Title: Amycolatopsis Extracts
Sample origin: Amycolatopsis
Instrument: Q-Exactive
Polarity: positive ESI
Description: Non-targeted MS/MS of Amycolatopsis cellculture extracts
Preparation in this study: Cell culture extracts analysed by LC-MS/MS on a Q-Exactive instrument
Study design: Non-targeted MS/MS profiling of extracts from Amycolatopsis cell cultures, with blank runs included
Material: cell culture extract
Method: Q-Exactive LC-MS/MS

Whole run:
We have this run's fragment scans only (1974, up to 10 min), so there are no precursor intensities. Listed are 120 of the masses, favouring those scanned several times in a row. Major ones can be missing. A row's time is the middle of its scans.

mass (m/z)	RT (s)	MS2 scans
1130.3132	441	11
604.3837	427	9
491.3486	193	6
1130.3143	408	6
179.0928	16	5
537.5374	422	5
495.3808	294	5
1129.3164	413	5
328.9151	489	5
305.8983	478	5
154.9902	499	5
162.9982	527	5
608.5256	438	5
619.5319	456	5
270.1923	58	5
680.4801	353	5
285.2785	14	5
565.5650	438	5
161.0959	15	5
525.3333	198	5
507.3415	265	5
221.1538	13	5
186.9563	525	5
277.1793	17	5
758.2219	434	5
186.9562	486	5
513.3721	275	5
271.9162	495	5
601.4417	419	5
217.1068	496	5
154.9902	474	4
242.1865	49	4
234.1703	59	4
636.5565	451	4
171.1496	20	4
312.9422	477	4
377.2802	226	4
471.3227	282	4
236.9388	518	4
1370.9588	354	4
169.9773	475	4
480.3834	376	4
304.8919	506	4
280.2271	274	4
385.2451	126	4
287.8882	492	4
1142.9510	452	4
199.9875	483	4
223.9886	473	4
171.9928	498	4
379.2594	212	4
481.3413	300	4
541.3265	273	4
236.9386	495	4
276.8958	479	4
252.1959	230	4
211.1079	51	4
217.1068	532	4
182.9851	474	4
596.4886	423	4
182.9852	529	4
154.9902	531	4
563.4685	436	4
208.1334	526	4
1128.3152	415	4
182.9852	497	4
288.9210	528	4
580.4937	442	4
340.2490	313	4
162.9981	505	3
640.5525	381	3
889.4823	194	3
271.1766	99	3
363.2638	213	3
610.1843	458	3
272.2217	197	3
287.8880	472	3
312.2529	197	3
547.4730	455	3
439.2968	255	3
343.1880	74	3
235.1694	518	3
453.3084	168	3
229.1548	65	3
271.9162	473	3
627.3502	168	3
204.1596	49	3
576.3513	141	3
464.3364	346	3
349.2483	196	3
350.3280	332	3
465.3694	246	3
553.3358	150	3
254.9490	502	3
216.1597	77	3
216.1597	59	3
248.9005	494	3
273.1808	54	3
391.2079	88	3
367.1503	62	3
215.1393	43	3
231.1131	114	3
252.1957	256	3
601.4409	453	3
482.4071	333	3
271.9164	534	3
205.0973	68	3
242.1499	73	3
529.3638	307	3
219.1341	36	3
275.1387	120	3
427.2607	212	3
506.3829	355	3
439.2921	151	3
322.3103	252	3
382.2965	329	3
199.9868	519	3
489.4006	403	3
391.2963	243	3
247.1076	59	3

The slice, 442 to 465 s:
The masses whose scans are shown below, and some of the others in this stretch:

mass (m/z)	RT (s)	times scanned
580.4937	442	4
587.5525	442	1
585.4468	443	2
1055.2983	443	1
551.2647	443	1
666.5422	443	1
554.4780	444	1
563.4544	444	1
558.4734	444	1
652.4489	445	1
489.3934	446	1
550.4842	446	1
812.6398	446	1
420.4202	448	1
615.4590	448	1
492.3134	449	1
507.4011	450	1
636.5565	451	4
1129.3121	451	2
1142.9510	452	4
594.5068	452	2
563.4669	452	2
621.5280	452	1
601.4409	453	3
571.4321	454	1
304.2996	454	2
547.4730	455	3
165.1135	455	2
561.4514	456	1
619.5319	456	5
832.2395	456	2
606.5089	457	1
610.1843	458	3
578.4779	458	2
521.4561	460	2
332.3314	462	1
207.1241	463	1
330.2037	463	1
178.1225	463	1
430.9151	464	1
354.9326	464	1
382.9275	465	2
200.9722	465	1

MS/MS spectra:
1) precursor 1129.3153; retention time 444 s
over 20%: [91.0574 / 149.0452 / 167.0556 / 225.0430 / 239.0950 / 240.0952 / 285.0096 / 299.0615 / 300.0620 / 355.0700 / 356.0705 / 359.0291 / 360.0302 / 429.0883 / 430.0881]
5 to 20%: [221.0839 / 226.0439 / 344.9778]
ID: Reads as siloxane background ion. Estimated probability 0.95.

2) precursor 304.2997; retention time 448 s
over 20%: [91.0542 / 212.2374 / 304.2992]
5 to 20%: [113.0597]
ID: [M]+ of C21H38N; a weak lead is Benzododecinium, CCCCCCCCCCCC[N+](C)(C)Cc1ccccc1 or something close to it. Estimated probability 0.66.
Annotated peaks:
  304.2992 precursor
  212.2374 C14H30N+
  91.0542 C7H7+

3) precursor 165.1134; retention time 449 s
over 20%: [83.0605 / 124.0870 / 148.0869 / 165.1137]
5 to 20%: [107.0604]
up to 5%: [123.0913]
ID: Ion formula C8H13N4+; adduct and structure open. Estimated probability 1.00.
Annotated peaks:
  165.1137 precursor
  148.0869 C8H10N3+
  124.0870 C6H10N3+
  123.0913 C7H11N2+
  107.0604 C6H7N2+
  83.0605 C4H7N2+

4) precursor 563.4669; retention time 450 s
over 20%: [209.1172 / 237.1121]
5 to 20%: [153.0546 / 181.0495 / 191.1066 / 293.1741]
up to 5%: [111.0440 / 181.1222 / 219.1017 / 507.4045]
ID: Ion formula C35H63O5+; adduct and structure open. Estimated probability 0.98.
Annotated peaks:
  293.1741 C17H25O4+
  237.1121 C13H17O4+
  219.1017 C13H15O3+
  209.1172 C12H17O3+
  191.1066 C12H15O2+
  181.0495 C9H9O4+
  153.0546 C8H9O3+
  111.0440 C6H7O2+

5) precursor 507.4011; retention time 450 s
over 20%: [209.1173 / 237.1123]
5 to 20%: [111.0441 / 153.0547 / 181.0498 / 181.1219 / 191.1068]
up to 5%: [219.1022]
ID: Ion formula C31H55O5+; adduct and structure open. Estimated probability 0.99.
Annotated peaks:
  237.1123 C13H17O4+
  209.1173 C12H17O3+
  191.1068 C12H15O2+
  181.1219 C11H17O2+
  181.0498 C9H9O4+
  153.0547 C8H9O3+
  111.0441 C6H7O2+

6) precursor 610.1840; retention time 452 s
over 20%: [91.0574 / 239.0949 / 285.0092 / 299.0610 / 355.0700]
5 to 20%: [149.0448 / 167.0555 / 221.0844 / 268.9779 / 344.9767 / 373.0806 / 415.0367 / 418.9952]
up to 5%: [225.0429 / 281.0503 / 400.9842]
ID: Reads as siloxane background ion. Estimated probability 0.95.

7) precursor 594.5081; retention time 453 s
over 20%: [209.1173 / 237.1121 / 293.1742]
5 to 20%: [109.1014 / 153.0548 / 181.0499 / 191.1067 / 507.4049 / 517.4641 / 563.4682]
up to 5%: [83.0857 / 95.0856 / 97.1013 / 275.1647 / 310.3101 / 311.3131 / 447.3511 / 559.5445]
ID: C36H68NO5+; most likely C36H64O5 as [M+NH4]+. No structure assigned. A better scan would help confirm this. Estimated probability 0.88.
Annotated peaks:
  563.4682 C35H63O5+
  517.4641 C34H61O3+
  507.4049 C31H55O5+
  293.1742 C17H25O4+
  275.1647 C17H23O3+
  237.1121 C13H17O4+
  209.1173 C12H17O3+
  191.1067 C12H15O2+
  181.0499 C9H9O4+
  153.0548 C8H9O3+
  109.1014 C8H13+
  97.1013 C7H13+
  95.0856 C7H11+
  83.0857 C6H11+

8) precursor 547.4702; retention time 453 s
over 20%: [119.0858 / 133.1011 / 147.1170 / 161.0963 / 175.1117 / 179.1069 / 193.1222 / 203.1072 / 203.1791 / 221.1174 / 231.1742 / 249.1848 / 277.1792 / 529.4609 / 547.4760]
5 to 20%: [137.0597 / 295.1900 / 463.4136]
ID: Ion formula C35H63O4+; adduct and structure open. Estimated probability 1.00.
Annotated peaks:
  547.4760 precursor
  529.4609 C35H61O3+
  463.4136 C30H55O3+
  295.1900 C17H27O4+
  277.1792 C17H25O3+
  249.1848 C16H25O2+
  231.1742 C16H23O+
  221.1174 C13H17O3+
  203.1791 C15H23+
  203.1072 C13H15O2+
  193.1222 C12H17O2+
  179.1069 C11H15O2+
  175.1117 C12H15O+
  161.0963 C11H13O+
  147.1170 C11H15+
  137.0597 C8H9O2+
  133.1011 C10H13+
  119.0858 C9H11+

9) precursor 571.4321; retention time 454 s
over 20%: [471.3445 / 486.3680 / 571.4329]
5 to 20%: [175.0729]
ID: Tentative composition C34H60NaO5+. This ion alone may not settle the call. Estimated probability 0.59.
Annotated peaks:
  571.4329 precursor
  471.3445 C28H48NaO4+
  175.0729 C9H12NaO2+

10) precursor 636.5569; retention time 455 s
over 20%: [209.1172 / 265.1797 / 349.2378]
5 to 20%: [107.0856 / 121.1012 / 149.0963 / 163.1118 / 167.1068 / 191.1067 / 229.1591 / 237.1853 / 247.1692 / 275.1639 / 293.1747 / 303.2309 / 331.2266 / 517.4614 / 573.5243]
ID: C39H74NO5+; most likely C39H70O5 as [M+NH4]+. No structure assigned. Estimated probability 0.94.
Annotated peaks:
  573.5243 C38H69O3+
  517.4614 C34H61O3+
  349.2378 C21H33O4+
  331.2266 C21H31O3+
  303.2309 C20H31O2+
  293.1747 C17H25O4+
  275.1639 C17H23O3+
  265.1797 C16H25O3+
  247.1692 C16H23O2+
  237.1853 C15H25O2+
  229.1591 C16H21O+
  209.1172 C12H17O3+
  191.1067 C12H15O2+
  167.1068 C10H15O2+
  163.1118 C11H15O+
  149.0963 C10H13O+
  121.1012 C9H13+
  107.0856 C8H11+

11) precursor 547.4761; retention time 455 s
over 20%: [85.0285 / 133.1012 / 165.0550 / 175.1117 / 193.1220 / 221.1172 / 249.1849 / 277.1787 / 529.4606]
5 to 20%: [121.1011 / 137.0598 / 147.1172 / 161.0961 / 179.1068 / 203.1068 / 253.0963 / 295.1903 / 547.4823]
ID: Ion formula C35H63O4+; adduct and structure open. Estimated probability 1.00.
Annotated peaks:
  529.4606 C35H61O3+
  295.1903 C17H27O4+
  277.1787 C17H25O3+
  249.1849 C16H25O2+
  221.1172 C13H17O3+
  203.1068 C13H15O2+
  193.1220 C12H17O2+
  179.1068 C11H15O2+
  175.1117 C12H15O+
  165.0550 C9H9O3+
  161.0961 C11H13O+
  147.1172 C11H15+
  137.0598 C8H9O2+
  133.1012 C10H13+
  121.1011 C9H13+
  85.0285 C4H5O2+

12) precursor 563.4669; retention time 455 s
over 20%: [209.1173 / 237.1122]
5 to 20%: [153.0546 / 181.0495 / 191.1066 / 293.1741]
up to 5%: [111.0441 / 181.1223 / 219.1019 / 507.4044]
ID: C35H63O5+; most likely C35H62O5 as [M+H]+. No structure assigned. Estimated probability 0.97.
Annotated peaks:
  507.4044 C31H55O5+
  293.1741 C17H25O4+
  237.1122 C13H17O4+
  219.1019 C13H15O3+
  209.1173 C12H17O3+
  191.1066 C12H15O2+
  181.1223 C11H17O2+
  181.0495 C9H9O4+
  153.0546 C8H9O3+
  111.0441 C6H7O2+

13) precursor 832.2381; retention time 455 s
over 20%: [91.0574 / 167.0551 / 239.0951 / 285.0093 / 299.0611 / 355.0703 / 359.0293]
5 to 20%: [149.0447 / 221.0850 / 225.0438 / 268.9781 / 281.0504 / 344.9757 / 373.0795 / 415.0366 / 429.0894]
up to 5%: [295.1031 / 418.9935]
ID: Reads as siloxane background ion. Estimated probability 0.95.

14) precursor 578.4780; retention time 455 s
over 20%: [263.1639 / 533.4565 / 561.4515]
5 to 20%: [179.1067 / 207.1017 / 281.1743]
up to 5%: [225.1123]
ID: C35H64NO5+; most likely C35H60O5 as [M+NH4]+. No structure assigned. Estimated probability 0.81.
Annotated peaks:
  561.4515 C35H61O5+
  533.4565 C34H61O4+
  281.1743 C16H25O4+
  263.1639 C16H23O3+
  225.1123 C12H17O4+
  207.1017 C12H15O3+
  179.1067 C11H15O2+

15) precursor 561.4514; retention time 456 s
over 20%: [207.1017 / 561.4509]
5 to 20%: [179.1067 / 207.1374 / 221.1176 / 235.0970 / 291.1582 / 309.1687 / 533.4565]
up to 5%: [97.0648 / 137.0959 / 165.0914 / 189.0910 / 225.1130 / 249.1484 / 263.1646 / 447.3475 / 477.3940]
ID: Comes out with scan 14, and the two masses fit one molecule, C35H60O5, as [M+NH4]+ there and [M+H]+ here. Without that clue: Tentative composition C33H62NaO5+. A better scan would help confirm this. Estimated probability 0.60.
Annotated peaks:
  561.4509 precursor
  533.4565 C32H62NaO4+
  309.1687 C15H26NaO5+
  263.1646 C16H23O3+
  249.1484 C15H21O3+
  225.1130 C12H17O4+
  221.1176 C13H17O3+
  207.1374 C13H19O2+
  207.1017 C12H15O3+
  189.0910 C12H13O2+
  179.1067 C11H15O2+
  165.0914 C10H13O2+
  137.0959 C9H13O+
  97.0648 C6H9O+

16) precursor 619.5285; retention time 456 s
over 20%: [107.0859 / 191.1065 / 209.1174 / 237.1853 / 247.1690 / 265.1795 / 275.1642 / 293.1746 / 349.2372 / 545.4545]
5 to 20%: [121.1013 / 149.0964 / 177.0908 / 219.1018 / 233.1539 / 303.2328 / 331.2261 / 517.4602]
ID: Tentative composition C39H71O5+. This ion alone may not settle the call. Estimated probability 0.89.
Annotated peaks:
  545.4545 C35H61O4+
  517.4602 C34H61O3+
  349.2372 C21H33O4+
  331.2261 C21H31O3+
  303.2328 C20H31O2+
  293.1746 C17H25O4+
  275.1642 C17H23O3+
  265.1795 C16H25O3+
  247.1690 C16H23O2+
  237.1853 C15H25O2+
  233.1539 C15H21O2+
  219.1018 C13H15O3+
  209.1174 C12H17O3+
  191.1065 C12H15O2+
  177.0908 C11H13O2+
  149.0964 C10H13O+
  121.1013 C9H13+
  107.0859 C8H11+

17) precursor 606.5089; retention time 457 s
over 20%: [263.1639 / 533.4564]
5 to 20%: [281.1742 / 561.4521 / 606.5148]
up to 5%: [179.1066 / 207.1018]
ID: Tentative composition C37H68NO5+. Estimated probability 0.80.
Annotated peaks:
  606.5148 precursor
  561.4521 C35H61O5+
  533.4564 C34H61O4+
  281.1742 C16H25O4+
  263.1639 C16H23O3+
  207.1018 C12H15O3+
  179.1066 C11H15O2+

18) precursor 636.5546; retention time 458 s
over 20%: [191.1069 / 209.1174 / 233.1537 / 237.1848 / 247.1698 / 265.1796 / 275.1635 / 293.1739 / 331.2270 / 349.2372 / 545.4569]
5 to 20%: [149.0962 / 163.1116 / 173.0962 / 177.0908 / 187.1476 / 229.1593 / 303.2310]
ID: C39H74NO5+; most likely C39H70O5 as [M+NH4]+. No structure assigned. A better scan would help confirm this. Estimated probability 0.82.
Annotated peaks:
  349.2372 C21H33O4+
  331.2270 C21H31O3+
  303.2310 C20H31O2+
  293.1739 C17H25O4+
  275.1635 C17H23O3+
  265.1796 C16H25O3+
  247.1698 C16H23O2+
  237.1848 C15H25O2+
  233.1537 C15H21O2+
  229.1593 C16H21O+
  209.1174 C12H17O3+
  191.1069 C12H15O2+
  187.1476 C14H19+
  177.0908 C11H13O2+
  173.0962 C12H13O+
  163.1116 C11H15O+
  149.0962 C10H13O+

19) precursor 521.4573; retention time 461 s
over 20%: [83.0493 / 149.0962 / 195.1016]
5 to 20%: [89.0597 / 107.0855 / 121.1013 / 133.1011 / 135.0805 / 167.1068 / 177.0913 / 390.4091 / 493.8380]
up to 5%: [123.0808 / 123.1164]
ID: Tentative composition C33H61O4+. Estimated probability 0.65.
Annotated peaks:
  195.1016 C11H15O3+
  177.0913 C11H13O2+
  167.1068 C10H15O2+
  149.0962 C10H13O+
  135.0805 C9H11O+
  133.1011 C10H13+
  123.1164 C9H15+
  123.0808 C8H11O+
  121.1013 C9H13+
  107.0855 C8H11+
  83.0493 C5H7O+

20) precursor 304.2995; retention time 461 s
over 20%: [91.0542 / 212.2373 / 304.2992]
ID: Benzododecinium, CCCCCCCCCCCC[N+](C)(C)Cc1ccccc1 or a close isomer (C21H38N, [M]+). Estimated probability 0.96. Class: Benzene and substituted derivatives.
Candidates for C21H38N [M]+, with the chance of each:
  Benzododecinium, CCCCCCCCCCCC[N+](C)(C)Cc1ccccc1: 0.48
  none of these: 0.52
Annotated peaks:
  304.2992 precursor
  212.2373 C14H30N+
  91.0542 C7H7+

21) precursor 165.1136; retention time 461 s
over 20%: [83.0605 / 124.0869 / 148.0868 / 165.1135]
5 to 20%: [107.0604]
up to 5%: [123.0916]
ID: Ion formula C8H13N4+; adduct and structure open. Estimated probability 1.00.
Annotated peaks:
  165.1135 precursor
  148.0868 C8H10N3+
  124.0869 C6H10N3+
  123.0916 C7H11N2+
  107.0604 C6H7N2+
  83.0605 C4H7N2+

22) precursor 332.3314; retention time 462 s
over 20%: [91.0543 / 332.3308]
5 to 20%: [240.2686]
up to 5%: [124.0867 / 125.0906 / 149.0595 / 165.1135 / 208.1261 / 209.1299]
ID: Benzyl-dimethyl-tetradecylammonium, CCCCCCCCCCCCCC[N+](C)(C)Cc1ccccc1 or a close isomer (C23H42N, [M]+). Estimated probability 0.92. Class: Benzene and substituted derivatives.
Annotated peaks:
  332.3308 precursor
  240.2686 C16H34N+
  91.0543 C7H7+

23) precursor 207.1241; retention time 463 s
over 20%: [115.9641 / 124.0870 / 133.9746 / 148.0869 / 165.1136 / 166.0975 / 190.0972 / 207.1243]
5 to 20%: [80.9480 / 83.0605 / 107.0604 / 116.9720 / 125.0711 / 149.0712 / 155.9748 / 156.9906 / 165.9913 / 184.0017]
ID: Ion formula C10H15N4O+; adduct and structure open. Estimated probability 0.95.
Annotated peaks:
  207.1243 precursor
  190.0972 C10H12N3O+
  166.0975 C8H12N3O+
  165.1136 C8H13N4+
  149.0712 C8H9N2O+
  148.0869 C8H10N3+
  125.0711 C6H9N2O+
  124.0870 C6H10N3+
  107.0604 C6H7N2+
  83.0605 C4H7N2+

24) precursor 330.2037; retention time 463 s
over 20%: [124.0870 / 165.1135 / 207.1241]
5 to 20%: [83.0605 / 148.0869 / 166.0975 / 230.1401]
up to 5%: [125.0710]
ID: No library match. Tentative formulas, best first: C16H24N7O+ 0.11. Fragments with one fitting formula: 83.0605 C4H7N2+.

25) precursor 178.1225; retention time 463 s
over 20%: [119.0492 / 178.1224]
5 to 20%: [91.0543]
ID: Ion formula C11H16NO+; adduct and structure open. Estimated probability 0.99.
Annotated peaks:
  178.1224 precursor
  119.0492 C8H7O+
  91.0543 C7H7+

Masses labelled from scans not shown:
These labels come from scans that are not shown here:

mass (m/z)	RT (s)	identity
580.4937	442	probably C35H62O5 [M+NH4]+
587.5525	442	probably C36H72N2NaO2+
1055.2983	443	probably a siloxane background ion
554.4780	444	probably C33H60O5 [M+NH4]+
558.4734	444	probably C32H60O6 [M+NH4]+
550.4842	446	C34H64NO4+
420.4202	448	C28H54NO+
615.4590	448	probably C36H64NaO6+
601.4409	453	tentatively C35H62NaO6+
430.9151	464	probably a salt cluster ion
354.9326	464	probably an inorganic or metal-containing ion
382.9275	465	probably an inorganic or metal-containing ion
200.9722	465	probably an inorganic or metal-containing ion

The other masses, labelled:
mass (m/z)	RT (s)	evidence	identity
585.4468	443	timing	probably [M+Na]+ of the molecule that gives 580.4937 (C35H62O5)
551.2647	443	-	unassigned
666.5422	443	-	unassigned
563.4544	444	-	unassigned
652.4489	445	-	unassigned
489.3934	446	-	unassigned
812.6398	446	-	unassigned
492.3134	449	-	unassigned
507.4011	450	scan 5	C31H55O5+
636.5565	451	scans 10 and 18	probably C39H70O5 [M+NH4]+
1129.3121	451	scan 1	probably a siloxane background ion
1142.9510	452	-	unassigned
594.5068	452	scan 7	probably C36H64O5 [M+NH4]+
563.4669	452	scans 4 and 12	probably C35H62O5 [M+H]+
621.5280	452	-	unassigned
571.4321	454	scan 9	tentatively C34H60NaO5+
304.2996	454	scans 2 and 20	Benzododecinium or an isomer, C21H38N [M]+, usually a lab contaminant
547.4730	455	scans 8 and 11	C35H63O4+
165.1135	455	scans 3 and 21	C8H13N4+
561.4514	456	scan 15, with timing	tentatively C33H62NaO5+, though it may just be [M+H]+ of the molecule that gives 578.4779 (C35H60O5)
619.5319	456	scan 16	tentatively C39H71O5+
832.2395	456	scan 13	probably a siloxane background ion
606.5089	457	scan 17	tentatively C37H68NO5+
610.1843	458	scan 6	probably a siloxane background ion
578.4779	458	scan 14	probably C35H60O5 [M+NH4]+
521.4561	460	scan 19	tentatively C33H61O4+
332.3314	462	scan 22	Benzyl-dimethyl-tetradecylammonium or an isomer, C23H42N [M]+, usually a lab contaminant
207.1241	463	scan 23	C10H15N4O+
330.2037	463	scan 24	unassigned
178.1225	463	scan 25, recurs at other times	C11H16NO+ (perhaps background, or a peak's tail)

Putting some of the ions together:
- At 442 s, 2 masses probably come from one molecule, C35H62O5: 580.4937 [M+NH4]+ and 585.4468 [M+Na]+.